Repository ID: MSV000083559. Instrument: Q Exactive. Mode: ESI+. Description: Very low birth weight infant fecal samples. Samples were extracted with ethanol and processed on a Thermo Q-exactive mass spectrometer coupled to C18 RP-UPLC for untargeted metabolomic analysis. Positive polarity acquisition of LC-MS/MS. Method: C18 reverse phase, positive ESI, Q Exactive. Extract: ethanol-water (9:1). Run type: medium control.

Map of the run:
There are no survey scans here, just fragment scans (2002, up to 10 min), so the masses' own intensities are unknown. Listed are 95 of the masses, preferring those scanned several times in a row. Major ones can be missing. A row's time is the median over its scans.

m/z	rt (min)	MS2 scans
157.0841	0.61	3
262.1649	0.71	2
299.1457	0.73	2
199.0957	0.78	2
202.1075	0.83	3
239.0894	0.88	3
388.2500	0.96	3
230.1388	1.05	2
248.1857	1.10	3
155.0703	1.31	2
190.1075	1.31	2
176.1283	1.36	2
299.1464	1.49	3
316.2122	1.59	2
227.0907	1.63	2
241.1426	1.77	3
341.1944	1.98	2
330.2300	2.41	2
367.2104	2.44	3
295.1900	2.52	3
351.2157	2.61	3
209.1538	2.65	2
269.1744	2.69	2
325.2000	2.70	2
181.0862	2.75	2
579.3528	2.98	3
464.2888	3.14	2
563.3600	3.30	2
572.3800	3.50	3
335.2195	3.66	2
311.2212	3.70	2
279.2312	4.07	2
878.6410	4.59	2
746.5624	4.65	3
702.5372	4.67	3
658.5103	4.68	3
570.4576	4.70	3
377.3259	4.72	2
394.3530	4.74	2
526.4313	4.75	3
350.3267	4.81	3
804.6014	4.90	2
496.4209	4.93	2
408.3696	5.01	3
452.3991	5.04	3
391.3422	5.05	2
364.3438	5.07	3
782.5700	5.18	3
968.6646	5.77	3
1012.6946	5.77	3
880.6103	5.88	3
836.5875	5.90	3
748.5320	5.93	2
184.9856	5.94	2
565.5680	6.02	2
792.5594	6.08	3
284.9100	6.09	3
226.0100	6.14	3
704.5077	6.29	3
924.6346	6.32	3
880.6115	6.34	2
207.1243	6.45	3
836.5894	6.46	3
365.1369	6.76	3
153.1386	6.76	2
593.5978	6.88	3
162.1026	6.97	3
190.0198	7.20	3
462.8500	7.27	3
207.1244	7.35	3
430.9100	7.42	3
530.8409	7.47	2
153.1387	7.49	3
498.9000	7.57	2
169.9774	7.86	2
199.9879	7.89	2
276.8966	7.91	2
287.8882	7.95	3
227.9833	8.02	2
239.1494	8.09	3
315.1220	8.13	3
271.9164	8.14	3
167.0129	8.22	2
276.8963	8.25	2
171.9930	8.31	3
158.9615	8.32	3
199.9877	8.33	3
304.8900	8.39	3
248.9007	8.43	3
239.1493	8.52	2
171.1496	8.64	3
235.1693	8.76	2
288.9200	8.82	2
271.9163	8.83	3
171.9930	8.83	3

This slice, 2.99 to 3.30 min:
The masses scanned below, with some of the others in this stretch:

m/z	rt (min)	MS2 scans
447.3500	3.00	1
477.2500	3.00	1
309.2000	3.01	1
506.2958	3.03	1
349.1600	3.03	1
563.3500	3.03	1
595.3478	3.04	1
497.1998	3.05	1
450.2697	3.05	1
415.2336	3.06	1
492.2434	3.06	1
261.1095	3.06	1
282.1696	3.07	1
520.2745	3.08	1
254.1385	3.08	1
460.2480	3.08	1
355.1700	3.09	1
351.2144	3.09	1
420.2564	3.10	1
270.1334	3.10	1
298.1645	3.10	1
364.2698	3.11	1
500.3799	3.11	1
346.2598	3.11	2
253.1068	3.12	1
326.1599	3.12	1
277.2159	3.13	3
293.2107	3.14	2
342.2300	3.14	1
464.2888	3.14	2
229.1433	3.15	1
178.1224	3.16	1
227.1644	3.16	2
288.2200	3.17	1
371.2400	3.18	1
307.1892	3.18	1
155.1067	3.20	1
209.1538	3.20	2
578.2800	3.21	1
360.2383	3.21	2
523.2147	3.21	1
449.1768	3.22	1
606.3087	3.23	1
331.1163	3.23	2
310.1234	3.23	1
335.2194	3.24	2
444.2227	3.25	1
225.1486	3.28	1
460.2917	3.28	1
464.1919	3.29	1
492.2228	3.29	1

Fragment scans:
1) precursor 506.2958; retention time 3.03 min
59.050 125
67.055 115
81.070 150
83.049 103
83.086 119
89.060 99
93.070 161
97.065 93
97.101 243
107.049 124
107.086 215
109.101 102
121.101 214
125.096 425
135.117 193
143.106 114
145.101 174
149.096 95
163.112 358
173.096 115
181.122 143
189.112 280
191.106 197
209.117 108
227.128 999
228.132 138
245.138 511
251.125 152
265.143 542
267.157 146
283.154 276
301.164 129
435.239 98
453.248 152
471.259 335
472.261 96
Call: Precursor loses H2O + NH3 to 471.259. Assigned product ions: 265.143 C15H21O4+, 245.138 C12H21O5+, 227.128 C12H19O4+, 125.096 C8H13O+. Tentative composition C24H44NO10+.

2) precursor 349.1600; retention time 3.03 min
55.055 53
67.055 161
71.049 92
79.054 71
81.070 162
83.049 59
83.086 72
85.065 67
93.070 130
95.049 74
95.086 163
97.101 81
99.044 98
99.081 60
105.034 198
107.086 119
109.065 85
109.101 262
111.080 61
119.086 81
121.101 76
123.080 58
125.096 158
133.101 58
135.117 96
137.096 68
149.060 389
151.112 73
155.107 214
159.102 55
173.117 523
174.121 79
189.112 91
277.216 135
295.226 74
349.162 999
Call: Fragment formulas: 173.117 C9H17O3+, 149.060 C9H9O2+. Tentative composition C17H26NaO6+.
Ranked candidates for C17H26O6 [M+Na]+:
- 49% 2-[2-[2-(2-ethoxyethoxy)ethoxy]ethoxy]ethyl benzoate, CCOCCOCCOCCOCCOC(=O)c1ccccc1
- 51% none of these

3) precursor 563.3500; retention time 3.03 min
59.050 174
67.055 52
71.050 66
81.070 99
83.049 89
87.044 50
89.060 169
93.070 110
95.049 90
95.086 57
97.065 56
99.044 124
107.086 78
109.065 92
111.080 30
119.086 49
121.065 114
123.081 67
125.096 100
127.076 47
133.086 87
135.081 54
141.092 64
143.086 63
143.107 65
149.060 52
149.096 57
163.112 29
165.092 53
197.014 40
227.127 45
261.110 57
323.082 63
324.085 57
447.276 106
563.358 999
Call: By mass alone: 133.086 C6H13O3+, 93.070 C7H9+, 89.060 C4H9O2+, 81.070 C6H9+, 59.050 C3H7O+. Often a marker: 133.086 (polyethylene glycol unit), 89.060 (polyethylene glycol unit); isomers are possible.

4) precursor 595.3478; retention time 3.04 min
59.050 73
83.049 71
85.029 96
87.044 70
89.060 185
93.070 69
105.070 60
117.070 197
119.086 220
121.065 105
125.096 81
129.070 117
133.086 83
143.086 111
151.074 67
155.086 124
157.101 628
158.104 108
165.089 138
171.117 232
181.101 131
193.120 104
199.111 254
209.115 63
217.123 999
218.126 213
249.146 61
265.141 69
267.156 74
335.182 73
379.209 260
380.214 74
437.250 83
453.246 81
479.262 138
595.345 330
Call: Tentative composition C30H52NaO10+. A better scan would help confirm this.

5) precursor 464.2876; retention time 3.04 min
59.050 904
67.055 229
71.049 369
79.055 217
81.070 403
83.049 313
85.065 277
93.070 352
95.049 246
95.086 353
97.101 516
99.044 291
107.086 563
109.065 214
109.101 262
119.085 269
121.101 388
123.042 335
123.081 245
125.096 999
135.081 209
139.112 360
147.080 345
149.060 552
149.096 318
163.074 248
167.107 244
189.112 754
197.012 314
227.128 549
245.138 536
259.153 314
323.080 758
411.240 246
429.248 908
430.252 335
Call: Tentative composition C22H42NO9+.

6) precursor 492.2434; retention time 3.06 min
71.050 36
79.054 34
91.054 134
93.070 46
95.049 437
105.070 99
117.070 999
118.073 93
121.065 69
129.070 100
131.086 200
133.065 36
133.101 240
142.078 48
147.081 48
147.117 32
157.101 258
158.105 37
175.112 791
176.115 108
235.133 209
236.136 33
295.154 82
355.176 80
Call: Assigned product ions: 175.112 C12H15O+, 117.070 C9H9+, 95.049 C6H7O+. Ion C22H38NO11+, likely [M+NH4]+ of C22H34O11; structure open.

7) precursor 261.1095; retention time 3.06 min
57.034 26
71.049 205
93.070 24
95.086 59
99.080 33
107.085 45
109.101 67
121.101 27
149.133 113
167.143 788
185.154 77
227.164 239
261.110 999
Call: Tentative composition C13H18NaO4+. This spectrum alone may not be enough to confirm it.

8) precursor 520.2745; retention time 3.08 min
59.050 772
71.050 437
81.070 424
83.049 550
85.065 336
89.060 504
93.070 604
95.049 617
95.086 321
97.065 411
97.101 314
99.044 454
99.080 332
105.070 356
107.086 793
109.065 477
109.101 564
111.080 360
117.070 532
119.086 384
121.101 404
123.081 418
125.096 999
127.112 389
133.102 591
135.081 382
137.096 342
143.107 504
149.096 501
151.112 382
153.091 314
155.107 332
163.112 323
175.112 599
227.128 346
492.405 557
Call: Tentative composition C24H42NO11+. This spectrum alone may not be enough to confirm it.

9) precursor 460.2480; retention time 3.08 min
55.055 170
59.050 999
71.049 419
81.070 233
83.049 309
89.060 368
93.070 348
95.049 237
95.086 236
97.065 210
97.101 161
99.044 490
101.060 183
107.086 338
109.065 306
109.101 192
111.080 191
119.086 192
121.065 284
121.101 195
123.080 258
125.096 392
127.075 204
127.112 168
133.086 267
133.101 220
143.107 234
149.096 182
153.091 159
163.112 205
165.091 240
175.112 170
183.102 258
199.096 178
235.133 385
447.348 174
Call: By mass alone: 107.086 C8H11+, 93.070 C7H9+, 89.060 C4H9O2+, 71.049 C4H7O+, 59.050 C3H7O+. Often a marker: 89.060 (polyethylene glycol unit); isomers are possible. Formula candidates: C21H38N3O6S+ 0.15.

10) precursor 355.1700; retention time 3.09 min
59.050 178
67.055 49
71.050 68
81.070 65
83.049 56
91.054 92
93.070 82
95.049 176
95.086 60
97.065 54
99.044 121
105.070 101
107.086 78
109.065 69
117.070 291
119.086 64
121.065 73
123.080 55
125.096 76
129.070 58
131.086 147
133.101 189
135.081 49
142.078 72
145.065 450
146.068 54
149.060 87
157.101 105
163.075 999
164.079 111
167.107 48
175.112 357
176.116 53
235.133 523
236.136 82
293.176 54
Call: By mass alone: 157.101 C12H13+, 133.101 C10H13+, 131.086 C10H11+, 117.070 C9H9+, 59.050 C3H7O+.

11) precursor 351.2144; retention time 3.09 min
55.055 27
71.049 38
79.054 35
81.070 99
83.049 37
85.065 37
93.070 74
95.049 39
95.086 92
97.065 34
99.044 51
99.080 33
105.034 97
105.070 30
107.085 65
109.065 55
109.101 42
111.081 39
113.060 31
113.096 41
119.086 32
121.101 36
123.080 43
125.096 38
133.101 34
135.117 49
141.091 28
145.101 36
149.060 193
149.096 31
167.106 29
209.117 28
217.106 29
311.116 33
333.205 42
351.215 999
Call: Precursor loses H2O to 333.205. Assigned ions: 149.060 C9H9O2+, 107.085 C8H11+, 105.034 C7H5O+, 95.086 C7H11+, 93.070 C7H9+, 81.070 C6H9+. Tentative composition C18H32NaO5+.

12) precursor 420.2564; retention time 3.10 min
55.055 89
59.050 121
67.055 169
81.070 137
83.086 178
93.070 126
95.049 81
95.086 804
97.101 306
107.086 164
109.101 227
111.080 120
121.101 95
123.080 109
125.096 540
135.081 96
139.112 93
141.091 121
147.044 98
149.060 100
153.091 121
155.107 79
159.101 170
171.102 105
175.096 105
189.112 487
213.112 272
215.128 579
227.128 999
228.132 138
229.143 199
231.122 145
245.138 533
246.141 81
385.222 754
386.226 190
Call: Assigned product ions: 227.128 C12H19O4+, 95.086 C7H11+. Tentative composition C20H38NO8+.

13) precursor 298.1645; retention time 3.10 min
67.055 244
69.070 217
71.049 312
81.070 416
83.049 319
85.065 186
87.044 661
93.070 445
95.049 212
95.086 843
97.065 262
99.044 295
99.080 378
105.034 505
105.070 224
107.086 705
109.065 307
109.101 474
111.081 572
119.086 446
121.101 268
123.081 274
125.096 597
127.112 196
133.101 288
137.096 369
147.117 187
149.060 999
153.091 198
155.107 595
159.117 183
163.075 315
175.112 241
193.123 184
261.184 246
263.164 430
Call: Precursor loses C8H13NO5 to 95.086. Assigned product ions: 155.107 C9H15O2+, 149.060 C9H9O2+, 125.096 C8H13O+, 107.086 C8H11+, 95.086 C7H11+, 87.044 C4H7O2+. Ion C15H24NO5+, likely [M+NH4]+ of C15H20O5; structure open.

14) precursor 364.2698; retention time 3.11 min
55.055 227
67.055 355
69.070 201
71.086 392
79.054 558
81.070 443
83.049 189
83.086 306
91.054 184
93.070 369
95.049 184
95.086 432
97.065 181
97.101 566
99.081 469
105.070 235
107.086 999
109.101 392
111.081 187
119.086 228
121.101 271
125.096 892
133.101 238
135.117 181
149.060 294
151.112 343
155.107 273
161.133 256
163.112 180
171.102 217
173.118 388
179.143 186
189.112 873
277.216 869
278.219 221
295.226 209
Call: Assigned product ions: 189.112 C9H17O4+, 125.096 C8H13O+, 107.086 C8H11+, 99.081 C6H11O+, 97.101 C7H13+, 79.054 C6H7+. Ion C18H38NO6+, likely [M+NH4]+ of C18H34O6; structure open.

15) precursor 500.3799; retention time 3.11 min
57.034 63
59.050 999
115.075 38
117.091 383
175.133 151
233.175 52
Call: Assigned product ions: 175.133 C9H19O3+, 117.091 C6H13O2+, 59.050 C3H7O+. [M+NH4]+ of C24H50O9, probably PPG (8), CC(O)COC(C)COC(C)COC(C)COC(C)COC(C)COC(C)COC(C)CO. Class: Organooxygen compounds.
Ranked candidates for C24H50O9 [M+NH4]+:
- 72% PPG (8), CC(O)COC(C)COC(C)COC(C)COC(C)COC(C)COC(C)COC(C)CO
- 6% CC(O)COC(C)COC(C)COC(C)COCC(C)OCC(C)OCC(C)OCC(C)O
- 22% none of these

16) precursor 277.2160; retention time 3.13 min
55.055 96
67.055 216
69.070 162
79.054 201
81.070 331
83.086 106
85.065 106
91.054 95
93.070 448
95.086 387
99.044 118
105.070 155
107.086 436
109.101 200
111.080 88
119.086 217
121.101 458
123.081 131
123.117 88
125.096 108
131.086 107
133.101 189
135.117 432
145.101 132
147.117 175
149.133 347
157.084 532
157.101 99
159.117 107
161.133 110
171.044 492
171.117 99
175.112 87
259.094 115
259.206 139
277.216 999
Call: Precursor loses H2O to 259.206. Assigned ions: 149.133 C11H17+, 135.117 C10H15+, 121.101 C9H13+, 107.086 C8H11+, 95.086 C7H11+, 93.070 C7H9+. Composition C18H29O2+; not identified further.

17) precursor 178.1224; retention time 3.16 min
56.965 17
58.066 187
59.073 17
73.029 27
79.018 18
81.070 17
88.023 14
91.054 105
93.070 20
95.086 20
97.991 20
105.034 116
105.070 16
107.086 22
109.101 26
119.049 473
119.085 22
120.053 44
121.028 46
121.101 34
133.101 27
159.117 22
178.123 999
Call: Peaks explained: 119.049 C8H7O+, 105.034 C7H5O+, 91.054 C7H7+, 58.066 C3H8N+. Composition C11H16NO+; not identified further.
Ranked candidates for C11H16NO [M]+:
- 16% (2-formylphenyl)methyl-trimethylazanium, C[N+](C)(C)Cc1ccccc1C=O
- 9% trimethyl(phenacyl)azanium, C[N+](C)(C)CC(=O)c1ccccc1
- 6% (3-formylphenyl)methyl-trimethylazanium, C[N+](C)(C)Cc1cccc(C=O)c1
- 69% none of these

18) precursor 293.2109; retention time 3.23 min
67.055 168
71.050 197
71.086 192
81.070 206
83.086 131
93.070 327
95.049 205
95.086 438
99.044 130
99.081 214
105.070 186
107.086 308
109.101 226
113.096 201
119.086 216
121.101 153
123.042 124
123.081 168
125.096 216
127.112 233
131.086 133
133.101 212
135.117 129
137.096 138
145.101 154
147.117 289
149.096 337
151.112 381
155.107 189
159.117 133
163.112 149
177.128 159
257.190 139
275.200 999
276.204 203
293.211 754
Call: Fragments: 275.200 C18H27O2+, 151.112 C10H15O+, 95.086 C7H11+. Composition C18H29O3+; not identified further. Class: Fatty Acyls.

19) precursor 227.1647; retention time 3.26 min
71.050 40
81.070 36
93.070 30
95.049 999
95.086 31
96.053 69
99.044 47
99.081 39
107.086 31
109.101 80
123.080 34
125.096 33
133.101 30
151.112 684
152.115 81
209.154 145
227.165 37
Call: Fragments: 209.154 C13H21O2+, 151.112 C10H15O+, 95.049 C6H7O+. Ion C13H23O3+, likely [M+H]+ of C13H22O3; structure open.
Ranked candidates for C13H22O3 [M+H]+:
- 10% tridecane-2,5,8-trione, CCCCCC(=O)CCC(=O)CCC(C)=O
- 90% none of these

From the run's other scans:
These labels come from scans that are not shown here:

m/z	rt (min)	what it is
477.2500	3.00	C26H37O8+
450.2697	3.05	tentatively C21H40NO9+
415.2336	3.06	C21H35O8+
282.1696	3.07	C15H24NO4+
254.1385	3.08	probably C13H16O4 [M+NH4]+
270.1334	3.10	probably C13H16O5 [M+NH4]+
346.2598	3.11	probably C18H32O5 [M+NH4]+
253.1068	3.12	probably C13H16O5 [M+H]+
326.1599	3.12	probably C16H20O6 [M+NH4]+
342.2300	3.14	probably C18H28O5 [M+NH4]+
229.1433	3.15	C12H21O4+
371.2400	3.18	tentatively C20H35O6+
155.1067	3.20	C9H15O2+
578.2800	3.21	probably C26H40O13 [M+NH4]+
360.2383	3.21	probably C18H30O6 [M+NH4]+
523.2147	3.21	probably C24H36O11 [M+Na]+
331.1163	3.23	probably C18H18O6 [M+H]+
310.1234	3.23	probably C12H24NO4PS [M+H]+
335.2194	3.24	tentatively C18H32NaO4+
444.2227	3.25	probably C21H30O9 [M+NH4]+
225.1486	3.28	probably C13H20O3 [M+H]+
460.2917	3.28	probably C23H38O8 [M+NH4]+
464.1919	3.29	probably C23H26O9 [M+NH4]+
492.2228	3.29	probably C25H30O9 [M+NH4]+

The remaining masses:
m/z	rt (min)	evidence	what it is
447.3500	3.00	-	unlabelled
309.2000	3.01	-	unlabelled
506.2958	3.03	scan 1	tentatively C24H44NO10+
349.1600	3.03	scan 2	tentatively C17H26NaO6+
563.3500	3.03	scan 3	unlabelled
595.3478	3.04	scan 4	tentatively C30H52NaO10+
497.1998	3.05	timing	probably [M+Na]+ of the molecule that gives 492.2434 (C22H34O11)
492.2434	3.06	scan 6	probably C22H34O11 [M+NH4]+
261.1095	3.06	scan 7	tentatively C13H18NaO4+
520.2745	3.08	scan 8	tentatively C24H42NO11+
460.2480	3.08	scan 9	unlabelled
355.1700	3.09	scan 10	unlabelled
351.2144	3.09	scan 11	tentatively C18H32NaO5+
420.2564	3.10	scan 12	tentatively C20H38NO8+
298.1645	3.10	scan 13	probably C15H20O5 [M+NH4]+
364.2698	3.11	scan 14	probably C18H34O6 [M+NH4]+
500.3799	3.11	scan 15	likely PPG (8), C24H50O9 [M+NH4]+, usually a lab contaminant
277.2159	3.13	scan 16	C18H29O2+
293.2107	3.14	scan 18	C18H29O3+
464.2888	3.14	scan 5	tentatively C22H42NO9+
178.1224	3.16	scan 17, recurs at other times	C11H16NO+ (perhaps background, or a peak's tail)
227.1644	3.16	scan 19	probably C13H22O3 [M+H]+
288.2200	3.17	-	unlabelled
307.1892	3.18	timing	probably [M+H-2H2O]+ of the molecule that gives 360.2383 (C18H30O6)
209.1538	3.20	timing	probably [M+H-H2O]+ of the molecule that gives 227.1644 (C13H22O3)
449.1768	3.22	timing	probably [M+Na]+ of the molecule that gives 444.2227 (C21H30O9)
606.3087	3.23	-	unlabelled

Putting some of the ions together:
- At 3.06 min, 2 masses probably come from one molecule, C22H34O11: 492.2434 [M+NH4]+ and 497.1998 [M+Na]+.
- At 3.16 min, 2 masses probably come from one molecule, C13H22O3: 227.1644 [M+H]+ and 209.1538 [M+H-H2O]+.
- At 3.21 min, 2 masses probably come from one molecule, C18H30O6: 360.2383 [M+NH4]+ and 307.1892 [M+H-2H2O]+.
- At 3.25 min, 2 masses probably come from one molecule, C21H30O9: 444.2227 [M+NH4]+ and 449.1768 [M+Na]+.